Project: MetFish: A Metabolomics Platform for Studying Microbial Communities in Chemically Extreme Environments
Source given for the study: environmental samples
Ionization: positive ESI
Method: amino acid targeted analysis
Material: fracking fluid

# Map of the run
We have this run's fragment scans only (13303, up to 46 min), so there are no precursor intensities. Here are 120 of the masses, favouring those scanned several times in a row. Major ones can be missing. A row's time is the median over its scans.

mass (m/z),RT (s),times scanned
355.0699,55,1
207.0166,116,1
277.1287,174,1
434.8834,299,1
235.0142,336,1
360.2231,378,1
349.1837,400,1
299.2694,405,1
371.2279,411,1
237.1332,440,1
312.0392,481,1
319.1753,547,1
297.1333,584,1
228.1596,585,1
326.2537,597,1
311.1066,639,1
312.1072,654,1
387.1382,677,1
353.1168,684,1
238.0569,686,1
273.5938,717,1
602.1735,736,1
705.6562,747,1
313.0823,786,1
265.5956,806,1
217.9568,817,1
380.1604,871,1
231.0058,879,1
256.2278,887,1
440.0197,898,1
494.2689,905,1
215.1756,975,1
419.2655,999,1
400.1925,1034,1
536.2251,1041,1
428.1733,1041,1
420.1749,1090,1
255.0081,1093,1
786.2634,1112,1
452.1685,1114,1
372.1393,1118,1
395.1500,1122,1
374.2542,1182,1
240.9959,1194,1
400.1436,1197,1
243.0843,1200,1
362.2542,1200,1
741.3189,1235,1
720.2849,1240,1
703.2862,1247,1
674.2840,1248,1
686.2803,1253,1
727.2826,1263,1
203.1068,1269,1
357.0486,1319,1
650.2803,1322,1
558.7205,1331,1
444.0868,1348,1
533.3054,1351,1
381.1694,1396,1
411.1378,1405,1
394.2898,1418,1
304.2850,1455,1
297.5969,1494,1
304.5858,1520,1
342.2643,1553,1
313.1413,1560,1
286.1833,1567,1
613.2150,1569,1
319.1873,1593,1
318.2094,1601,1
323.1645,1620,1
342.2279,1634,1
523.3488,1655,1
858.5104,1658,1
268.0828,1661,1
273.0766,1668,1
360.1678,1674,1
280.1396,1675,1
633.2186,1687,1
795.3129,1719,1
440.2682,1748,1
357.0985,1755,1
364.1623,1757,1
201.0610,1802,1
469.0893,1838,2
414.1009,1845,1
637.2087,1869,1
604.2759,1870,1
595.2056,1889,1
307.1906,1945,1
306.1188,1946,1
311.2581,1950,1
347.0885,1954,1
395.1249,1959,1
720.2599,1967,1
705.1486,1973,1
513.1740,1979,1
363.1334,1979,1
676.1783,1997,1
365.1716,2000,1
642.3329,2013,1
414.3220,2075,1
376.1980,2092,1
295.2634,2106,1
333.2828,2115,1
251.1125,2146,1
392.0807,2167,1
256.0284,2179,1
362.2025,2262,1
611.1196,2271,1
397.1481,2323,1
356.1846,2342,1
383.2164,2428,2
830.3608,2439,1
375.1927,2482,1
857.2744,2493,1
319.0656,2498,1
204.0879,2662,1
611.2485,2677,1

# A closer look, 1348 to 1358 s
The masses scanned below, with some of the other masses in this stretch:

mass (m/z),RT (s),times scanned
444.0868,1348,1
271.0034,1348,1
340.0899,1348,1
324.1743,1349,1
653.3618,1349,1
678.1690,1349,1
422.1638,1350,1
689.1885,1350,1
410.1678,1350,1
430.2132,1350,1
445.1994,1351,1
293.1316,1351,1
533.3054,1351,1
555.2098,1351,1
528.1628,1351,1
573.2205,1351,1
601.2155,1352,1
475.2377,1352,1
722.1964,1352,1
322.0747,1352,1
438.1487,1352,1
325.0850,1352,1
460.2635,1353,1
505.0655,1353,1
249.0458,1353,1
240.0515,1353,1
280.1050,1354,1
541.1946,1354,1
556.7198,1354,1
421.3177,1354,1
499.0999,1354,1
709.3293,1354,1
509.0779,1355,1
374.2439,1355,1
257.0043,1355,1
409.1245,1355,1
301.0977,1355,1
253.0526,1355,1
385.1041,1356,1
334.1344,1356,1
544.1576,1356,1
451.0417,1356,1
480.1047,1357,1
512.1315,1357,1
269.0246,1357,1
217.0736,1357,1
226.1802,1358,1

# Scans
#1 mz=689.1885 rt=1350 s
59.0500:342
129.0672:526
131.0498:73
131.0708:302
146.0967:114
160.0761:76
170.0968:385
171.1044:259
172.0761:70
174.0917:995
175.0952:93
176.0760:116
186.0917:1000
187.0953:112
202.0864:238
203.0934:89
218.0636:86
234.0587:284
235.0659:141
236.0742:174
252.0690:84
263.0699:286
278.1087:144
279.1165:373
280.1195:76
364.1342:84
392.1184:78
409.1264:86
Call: Low-mass fragments fit 146.0967 C10H12N+, 131.0708 C6H11O3+, 59.0500 C3H7O+.

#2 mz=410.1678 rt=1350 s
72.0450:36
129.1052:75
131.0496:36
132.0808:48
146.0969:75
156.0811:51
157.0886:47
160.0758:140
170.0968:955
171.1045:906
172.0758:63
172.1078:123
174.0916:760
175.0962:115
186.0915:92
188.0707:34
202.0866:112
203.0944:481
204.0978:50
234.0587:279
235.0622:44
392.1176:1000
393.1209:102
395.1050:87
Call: Low-mass fragments fit 156.0811 C11H10N+, 146.0969 C10H12N+.

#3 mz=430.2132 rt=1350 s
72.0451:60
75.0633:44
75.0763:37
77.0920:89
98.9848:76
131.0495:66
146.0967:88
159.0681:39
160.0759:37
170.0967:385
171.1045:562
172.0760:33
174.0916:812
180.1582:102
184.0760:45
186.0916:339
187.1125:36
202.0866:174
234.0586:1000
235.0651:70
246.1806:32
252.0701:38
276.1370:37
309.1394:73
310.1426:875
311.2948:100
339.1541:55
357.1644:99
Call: Ion formula probably C17H36NO9S+. May be an in-source fragment.
Assigned peaks:
- 72.0451: C3H6NO+
- 131.0495: C9H7O+
- 146.0967: C10H12N+
- 184.0760: C12H10NO+
- 186.0916: C12H12NO+
- 202.0866: C12H12NO2+
- 234.0586: C12H12NO2S+
- 235.0651: C9H15O5S+
- 309.1394: C13H25O6S+ loss of C4H11NO3

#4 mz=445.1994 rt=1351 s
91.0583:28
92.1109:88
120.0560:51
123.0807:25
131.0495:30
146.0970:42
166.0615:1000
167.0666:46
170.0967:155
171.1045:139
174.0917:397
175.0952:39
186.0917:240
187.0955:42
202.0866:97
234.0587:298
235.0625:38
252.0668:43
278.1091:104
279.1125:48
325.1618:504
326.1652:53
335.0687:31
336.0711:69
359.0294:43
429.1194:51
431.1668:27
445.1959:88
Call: Low-mass fragments fit 120.0560 C6H6N3+.

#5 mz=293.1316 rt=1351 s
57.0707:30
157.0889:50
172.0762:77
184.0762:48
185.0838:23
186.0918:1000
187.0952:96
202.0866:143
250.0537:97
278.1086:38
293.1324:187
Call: Candidate ion formulas, none certain: C15H21N2O2S+, score 0.38.

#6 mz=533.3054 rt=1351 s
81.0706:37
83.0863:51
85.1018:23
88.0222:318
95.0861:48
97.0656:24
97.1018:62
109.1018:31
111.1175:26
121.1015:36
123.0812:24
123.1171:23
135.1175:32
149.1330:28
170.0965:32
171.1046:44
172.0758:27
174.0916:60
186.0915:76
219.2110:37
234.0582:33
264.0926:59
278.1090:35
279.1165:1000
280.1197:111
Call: Candidate ion formulas, none certain: C29H45N2O5S+, score 0.43. Low-mass fragments fit 97.1018 C7H13+, 83.0863 C6H11+.

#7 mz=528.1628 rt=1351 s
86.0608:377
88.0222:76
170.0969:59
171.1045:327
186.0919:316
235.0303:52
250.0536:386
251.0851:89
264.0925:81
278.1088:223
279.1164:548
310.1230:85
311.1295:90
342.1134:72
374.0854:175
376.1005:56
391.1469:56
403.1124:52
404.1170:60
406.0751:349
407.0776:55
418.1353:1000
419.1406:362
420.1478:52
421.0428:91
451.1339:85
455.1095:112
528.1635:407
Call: Low-mass fragments fit 86.0608 C4H8NO+.

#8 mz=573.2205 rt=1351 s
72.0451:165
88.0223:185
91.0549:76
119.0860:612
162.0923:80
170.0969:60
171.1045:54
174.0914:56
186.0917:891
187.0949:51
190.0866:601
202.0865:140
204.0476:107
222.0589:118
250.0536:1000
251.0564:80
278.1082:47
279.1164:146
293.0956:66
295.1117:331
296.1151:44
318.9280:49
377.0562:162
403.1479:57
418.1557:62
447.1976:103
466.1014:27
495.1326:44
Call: Low-mass fragments fit 119.0860 C9H11+, 91.0549 C7H7+, 72.0451 C3H6NO+.

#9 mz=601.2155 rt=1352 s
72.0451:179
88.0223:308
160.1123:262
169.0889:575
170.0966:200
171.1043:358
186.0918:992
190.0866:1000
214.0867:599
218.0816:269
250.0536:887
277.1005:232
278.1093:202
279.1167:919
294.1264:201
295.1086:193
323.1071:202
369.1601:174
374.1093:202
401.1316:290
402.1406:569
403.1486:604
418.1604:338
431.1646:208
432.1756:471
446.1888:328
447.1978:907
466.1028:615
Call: Low-mass fragments fit 160.1123 C11H14N+, 72.0451 C3H6NO+.

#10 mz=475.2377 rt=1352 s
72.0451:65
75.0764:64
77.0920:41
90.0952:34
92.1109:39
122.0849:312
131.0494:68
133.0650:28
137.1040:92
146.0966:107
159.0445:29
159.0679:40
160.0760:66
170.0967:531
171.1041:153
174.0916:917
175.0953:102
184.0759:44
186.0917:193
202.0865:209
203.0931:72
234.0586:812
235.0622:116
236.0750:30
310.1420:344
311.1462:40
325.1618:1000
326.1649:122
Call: Low-mass fragments fit 146.0966 C10H12N+, 72.0451 C3H6NO+.

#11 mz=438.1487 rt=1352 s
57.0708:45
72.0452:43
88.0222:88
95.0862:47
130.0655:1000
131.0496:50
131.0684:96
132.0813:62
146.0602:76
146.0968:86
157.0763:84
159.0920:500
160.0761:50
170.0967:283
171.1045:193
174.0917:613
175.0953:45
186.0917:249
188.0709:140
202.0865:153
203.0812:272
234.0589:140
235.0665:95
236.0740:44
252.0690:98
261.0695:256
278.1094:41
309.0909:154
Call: Tentatively CN(C)c1cccc2c(S(=O)(=O)NC(Cc3c[nH]c4ccccc34)C(=O)O)cccc12 (C23H23N3O4S, [M+H]+). Likely class: Naphthalenes.
Chance of each structure for C23H23N3O4S [M+H]+:
- CN(C)c1cccc2c(S(=O)(=O)NC(Cc3c[nH]c4ccccc34)C(=O)O)cccc12: 0.58
- something else: 0.42
Assigned peaks:
- 57.0708: C4H9+
- 72.0452: C3H6NO+
- 88.0222: C3H6NS+
- 95.0862: C7H11+
- 130.0655: C9H8N+
- 131.0496: C9H7O+
- 132.0813: C9H10N+
- 146.0602: C9H8NO+
- 146.0968: C10H12N+
- 157.0763: C10H9N2+
- 159.0920: C10H11N2+
- 160.0761: C10H10NO+
- 186.0917: C12H12NO+
- 188.0709: C11H10NO2+
- 202.0865: C12H12NO2+
- 234.0589: C12H12NO2S+
- 261.0695: C13H13N2O2S+ loss of C10H11NO2

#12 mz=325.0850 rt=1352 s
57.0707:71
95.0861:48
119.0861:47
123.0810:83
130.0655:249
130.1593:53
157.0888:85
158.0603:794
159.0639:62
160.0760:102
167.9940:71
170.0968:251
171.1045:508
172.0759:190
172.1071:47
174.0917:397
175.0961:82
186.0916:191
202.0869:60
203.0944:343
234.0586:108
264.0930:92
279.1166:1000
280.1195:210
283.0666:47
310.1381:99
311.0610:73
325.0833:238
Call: Low-mass fragments fit 130.0655 C9H8N+, 123.0810 C8H11O+, 57.0707 C4H9+. Often a marker: 130.0655 (indole methylene); isomers are possible.

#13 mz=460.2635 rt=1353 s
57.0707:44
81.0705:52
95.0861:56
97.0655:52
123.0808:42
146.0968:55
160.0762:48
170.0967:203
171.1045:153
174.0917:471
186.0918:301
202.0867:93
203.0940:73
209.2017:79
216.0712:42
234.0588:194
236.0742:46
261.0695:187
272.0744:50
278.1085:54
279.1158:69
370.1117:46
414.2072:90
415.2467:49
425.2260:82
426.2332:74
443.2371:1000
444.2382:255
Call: Ion formula probably C25H38N3O3S+.
Assigned peaks:
- 57.0707: C4H9+
- 81.0705: C6H9+
- 95.0861: C7H11+
- 97.0655: C6H9O+
- 123.0808: C8H11O+
- 146.0968: C10H12N+
- 160.0762: C10H10NO+
- 186.0918: C12H12NO+
- 202.0867: C12H12NO2+
- 209.2017: C13H25N2+
- 234.0588: C12H12NO2S+
- 236.0742: C12H14NO2S+
- 261.0695: C13H13N2O2S+ loss of C12H25NO
- 272.0744: C15H14NO2S+ loss of C10H24N2O
- 443.2371: C25H35N2O3S+ loss of NH3

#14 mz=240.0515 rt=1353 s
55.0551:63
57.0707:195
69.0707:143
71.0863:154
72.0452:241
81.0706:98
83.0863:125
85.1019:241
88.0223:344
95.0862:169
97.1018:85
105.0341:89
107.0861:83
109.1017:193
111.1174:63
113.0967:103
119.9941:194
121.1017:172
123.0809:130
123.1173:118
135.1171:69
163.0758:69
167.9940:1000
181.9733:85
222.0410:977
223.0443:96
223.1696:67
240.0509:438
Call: C11H14NOS2+; most likely C11H13NOS2 as [M+H]+. No structure assigned. This spectrum alone may not be enough to confirm it.
Chance of each structure for C11H13NOS2 [M+H]+:
- 3-(1,3-benzothiazol-2-ylsulfanyl)butan-2-ol, CC(O)C(C)Sc1nc2ccccc2s1: 0.16
- 1-(1,3-benzothiazol-2-ylsulfanyl)butan-2-ol, CCC(O)CSc1nc2ccccc2s1: 0.12
- 4-(1,3-benzothiazol-2-ylsulfanyl)butan-2-ol, CC(O)CCSc1nc2ccccc2s1: 0.04
- something else: 0.68
Assigned peaks:
- 55.0551: C4H7+ loss of C7H7NOS2
- 57.0707: C4H9+ loss of C7H5NOS2
- 69.0707: C5H9+ loss of C6H5NOS2
- 71.0863: C5H11+ loss of C6H3NOS2
- 72.0452: C3H6NO+ loss of C8H8S2
- 81.0706: C6H9+ loss of C5H5NOS2
- 83.0863: C6H11+ loss of C5H3NOS2
- 88.0223: C3H6NS+ loss of C8H8OS
- 95.0862: C7H11+ loss of C4H3NOS2
- 105.0341: C7H5O+ loss of C4H9NS2
- 107.0861: C8H11+ loss of C3H3NOS2
- 109.1017: C8H13+ loss of C3HNOS2
- 119.9941: C3H6NS2+ loss of C8H8O
- 121.1017: C9H13+ loss of C2HNOS2
- 123.0809: C8H11O+ loss of C3H3NS2
- 167.9940: C7H6NS2+ loss of C4H8O
- 181.9733: C7H4NOS2+ loss of C4H10
- 222.0410: C11H12NS2+ loss of H2O
- 240.0509: C11H14NOS2+ (precursor)

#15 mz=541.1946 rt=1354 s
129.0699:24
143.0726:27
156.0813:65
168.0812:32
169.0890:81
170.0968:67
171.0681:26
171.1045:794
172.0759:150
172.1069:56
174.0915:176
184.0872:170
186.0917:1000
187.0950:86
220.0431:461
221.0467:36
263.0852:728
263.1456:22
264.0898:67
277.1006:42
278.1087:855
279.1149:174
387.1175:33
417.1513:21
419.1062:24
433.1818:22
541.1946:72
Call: C27H33N4O4S2+; most likely C27H32N4O4S2 as [M+H]+. No structure assigned.
Assigned peaks:
- 156.0813: C11H10N+
- 172.0759: C11H10NO+
- 184.0872: C11H10N3+
- 186.0917: C12H12NO+
- 220.0431: C11H10NO2S+
- 263.0852: C13H15N2O2S+
- 278.1087: C14H18N2O2S+•
- 541.1946: C27H33N4O4S2+ (precursor)

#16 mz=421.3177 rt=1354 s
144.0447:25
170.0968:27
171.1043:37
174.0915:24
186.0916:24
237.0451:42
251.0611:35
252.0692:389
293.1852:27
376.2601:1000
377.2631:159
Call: Ion formula probably C23H41N4O3+.
Assigned peaks:
- 376.2601: C21H34N3O3+ loss of C2H7N

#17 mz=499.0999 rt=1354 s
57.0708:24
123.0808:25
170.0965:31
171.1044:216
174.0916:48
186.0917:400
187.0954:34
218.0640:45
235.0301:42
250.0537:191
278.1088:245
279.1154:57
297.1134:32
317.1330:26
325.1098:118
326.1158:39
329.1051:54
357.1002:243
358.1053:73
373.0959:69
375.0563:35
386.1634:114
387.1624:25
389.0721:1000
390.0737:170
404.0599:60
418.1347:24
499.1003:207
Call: Candidate ion formulas, none certain: C24H23N2O6S2+, score 0.28.

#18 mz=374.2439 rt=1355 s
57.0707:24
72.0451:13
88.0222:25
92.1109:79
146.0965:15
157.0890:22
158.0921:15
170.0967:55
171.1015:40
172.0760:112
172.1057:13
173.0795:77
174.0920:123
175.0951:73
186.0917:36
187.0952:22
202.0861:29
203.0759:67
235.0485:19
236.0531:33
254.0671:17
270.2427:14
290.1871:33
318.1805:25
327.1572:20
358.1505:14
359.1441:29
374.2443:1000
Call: Ion formula probably C21H32N3O3+.
Chance of each structure for C21H31N3O3 [M+H]+:
- CCCCCCCNC(=O)Oc1ccc2c(c1)C1(C)C=CN(C)OC1N2C (in silico): 0.11
- something else: 0.89
Assigned peaks:
- 57.0707: C4H9+
- 72.0451: C3H6NO+
- 146.0965: C10H12N+
- 157.0890: C11H11N+•
- 172.0760: C11H10NO+
- 186.0917: C12H12NO+ loss of C9H20N2O2
- 290.1871: C16H24N3O2+ loss of C5H8O
- 374.2443: C21H32N3O3+ (precursor)

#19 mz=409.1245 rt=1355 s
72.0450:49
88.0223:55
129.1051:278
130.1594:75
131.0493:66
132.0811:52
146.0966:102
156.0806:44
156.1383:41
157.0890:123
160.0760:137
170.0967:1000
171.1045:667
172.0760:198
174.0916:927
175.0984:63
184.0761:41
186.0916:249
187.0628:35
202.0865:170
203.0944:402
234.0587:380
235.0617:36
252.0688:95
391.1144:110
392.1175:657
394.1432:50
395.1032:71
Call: Precursor loses H2O to 391.1144. Low-mass fragments fit 146.0966 C10H12N+, 132.0811 C9H10N+, 130.1594 C8H20N+.

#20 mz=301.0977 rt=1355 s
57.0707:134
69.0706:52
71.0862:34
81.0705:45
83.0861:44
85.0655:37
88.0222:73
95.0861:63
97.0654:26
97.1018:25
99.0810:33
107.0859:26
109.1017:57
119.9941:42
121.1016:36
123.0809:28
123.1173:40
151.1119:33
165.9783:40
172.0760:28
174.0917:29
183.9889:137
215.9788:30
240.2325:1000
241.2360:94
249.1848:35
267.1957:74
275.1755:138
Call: Ion formula probably C14H18N2NaO2S+. Another ion of the same compound would help confirm this. Some main peaks are unassigned, so the spectrum may be mixed.

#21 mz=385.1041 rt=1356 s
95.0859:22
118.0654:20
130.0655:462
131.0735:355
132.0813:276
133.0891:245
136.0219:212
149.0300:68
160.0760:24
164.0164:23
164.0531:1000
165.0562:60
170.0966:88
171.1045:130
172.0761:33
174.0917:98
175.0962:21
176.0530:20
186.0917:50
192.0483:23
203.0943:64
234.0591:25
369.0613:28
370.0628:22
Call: Candidate ion formulas, none certain: C20H21N2O2S2+, score 0.28. Low-mass fragments fit 132.0813 C9H10N+, 130.0655 C9H8N+. Often a marker: 130.0655 (indole methylene); isomers are possible.

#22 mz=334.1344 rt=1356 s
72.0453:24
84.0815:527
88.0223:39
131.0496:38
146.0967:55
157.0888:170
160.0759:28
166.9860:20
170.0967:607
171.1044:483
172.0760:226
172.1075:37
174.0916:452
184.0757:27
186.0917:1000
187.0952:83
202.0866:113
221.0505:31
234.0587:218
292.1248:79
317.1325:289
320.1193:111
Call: Reads as calcium adduct ion (CaC11H26N4O3S+).

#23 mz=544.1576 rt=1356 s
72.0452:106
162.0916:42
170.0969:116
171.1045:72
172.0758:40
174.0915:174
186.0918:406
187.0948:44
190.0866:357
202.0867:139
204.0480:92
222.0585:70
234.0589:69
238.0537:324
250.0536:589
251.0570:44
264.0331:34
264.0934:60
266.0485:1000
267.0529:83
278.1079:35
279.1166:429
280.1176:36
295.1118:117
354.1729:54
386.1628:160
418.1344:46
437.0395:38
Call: Low-mass fragments fit 72.0452 C3H6NO+.

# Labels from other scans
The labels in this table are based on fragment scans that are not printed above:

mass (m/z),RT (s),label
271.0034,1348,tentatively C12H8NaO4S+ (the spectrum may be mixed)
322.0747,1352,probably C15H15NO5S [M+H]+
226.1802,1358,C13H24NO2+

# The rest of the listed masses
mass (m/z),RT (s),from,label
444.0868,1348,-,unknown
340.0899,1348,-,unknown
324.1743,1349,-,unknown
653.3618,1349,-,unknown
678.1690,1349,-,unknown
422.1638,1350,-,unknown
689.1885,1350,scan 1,unknown
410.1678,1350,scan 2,unknown
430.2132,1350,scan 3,tentatively C17H36NO9S+
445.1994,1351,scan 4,unknown
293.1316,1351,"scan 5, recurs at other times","unknown (perhaps background, or a peak's tail)"
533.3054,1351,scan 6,unknown
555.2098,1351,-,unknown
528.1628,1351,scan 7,unknown
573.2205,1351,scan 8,unknown
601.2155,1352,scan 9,unknown
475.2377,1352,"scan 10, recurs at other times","unknown (perhaps background, or a peak's tail)"
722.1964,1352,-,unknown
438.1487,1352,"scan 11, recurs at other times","tentatively CN(C)c1cccc2c(S(=O)(=O)NC(Cc3c[nH]c4ccccc34)C(=O)O)cccc12, C23H23N3O4S [M+H]+ (perhaps background, or a peak's tail)"
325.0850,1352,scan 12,unknown
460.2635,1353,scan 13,tentatively C25H38N3O3S+
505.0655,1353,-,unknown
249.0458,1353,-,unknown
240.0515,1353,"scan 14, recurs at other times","probably C11H13NOS2 [M+H]+ (perhaps background, or a peak's tail)"
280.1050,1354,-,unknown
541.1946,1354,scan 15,probably C27H32N4O4S2 [M+H]+
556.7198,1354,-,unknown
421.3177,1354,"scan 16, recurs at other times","tentatively C23H41N4O3+ (perhaps background, or a peak's tail)"
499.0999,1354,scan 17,unknown
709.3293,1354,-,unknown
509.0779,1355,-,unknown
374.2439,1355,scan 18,tentatively C21H32N3O3+
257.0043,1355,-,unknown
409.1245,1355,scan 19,unknown
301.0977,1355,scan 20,tentatively C14H18N2NaO2S+ (the spectrum may be mixed)
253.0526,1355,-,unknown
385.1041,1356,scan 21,unknown
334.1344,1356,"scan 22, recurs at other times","probably a calcium adduct ion (perhaps background, or a peak's tail)"
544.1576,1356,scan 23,unknown
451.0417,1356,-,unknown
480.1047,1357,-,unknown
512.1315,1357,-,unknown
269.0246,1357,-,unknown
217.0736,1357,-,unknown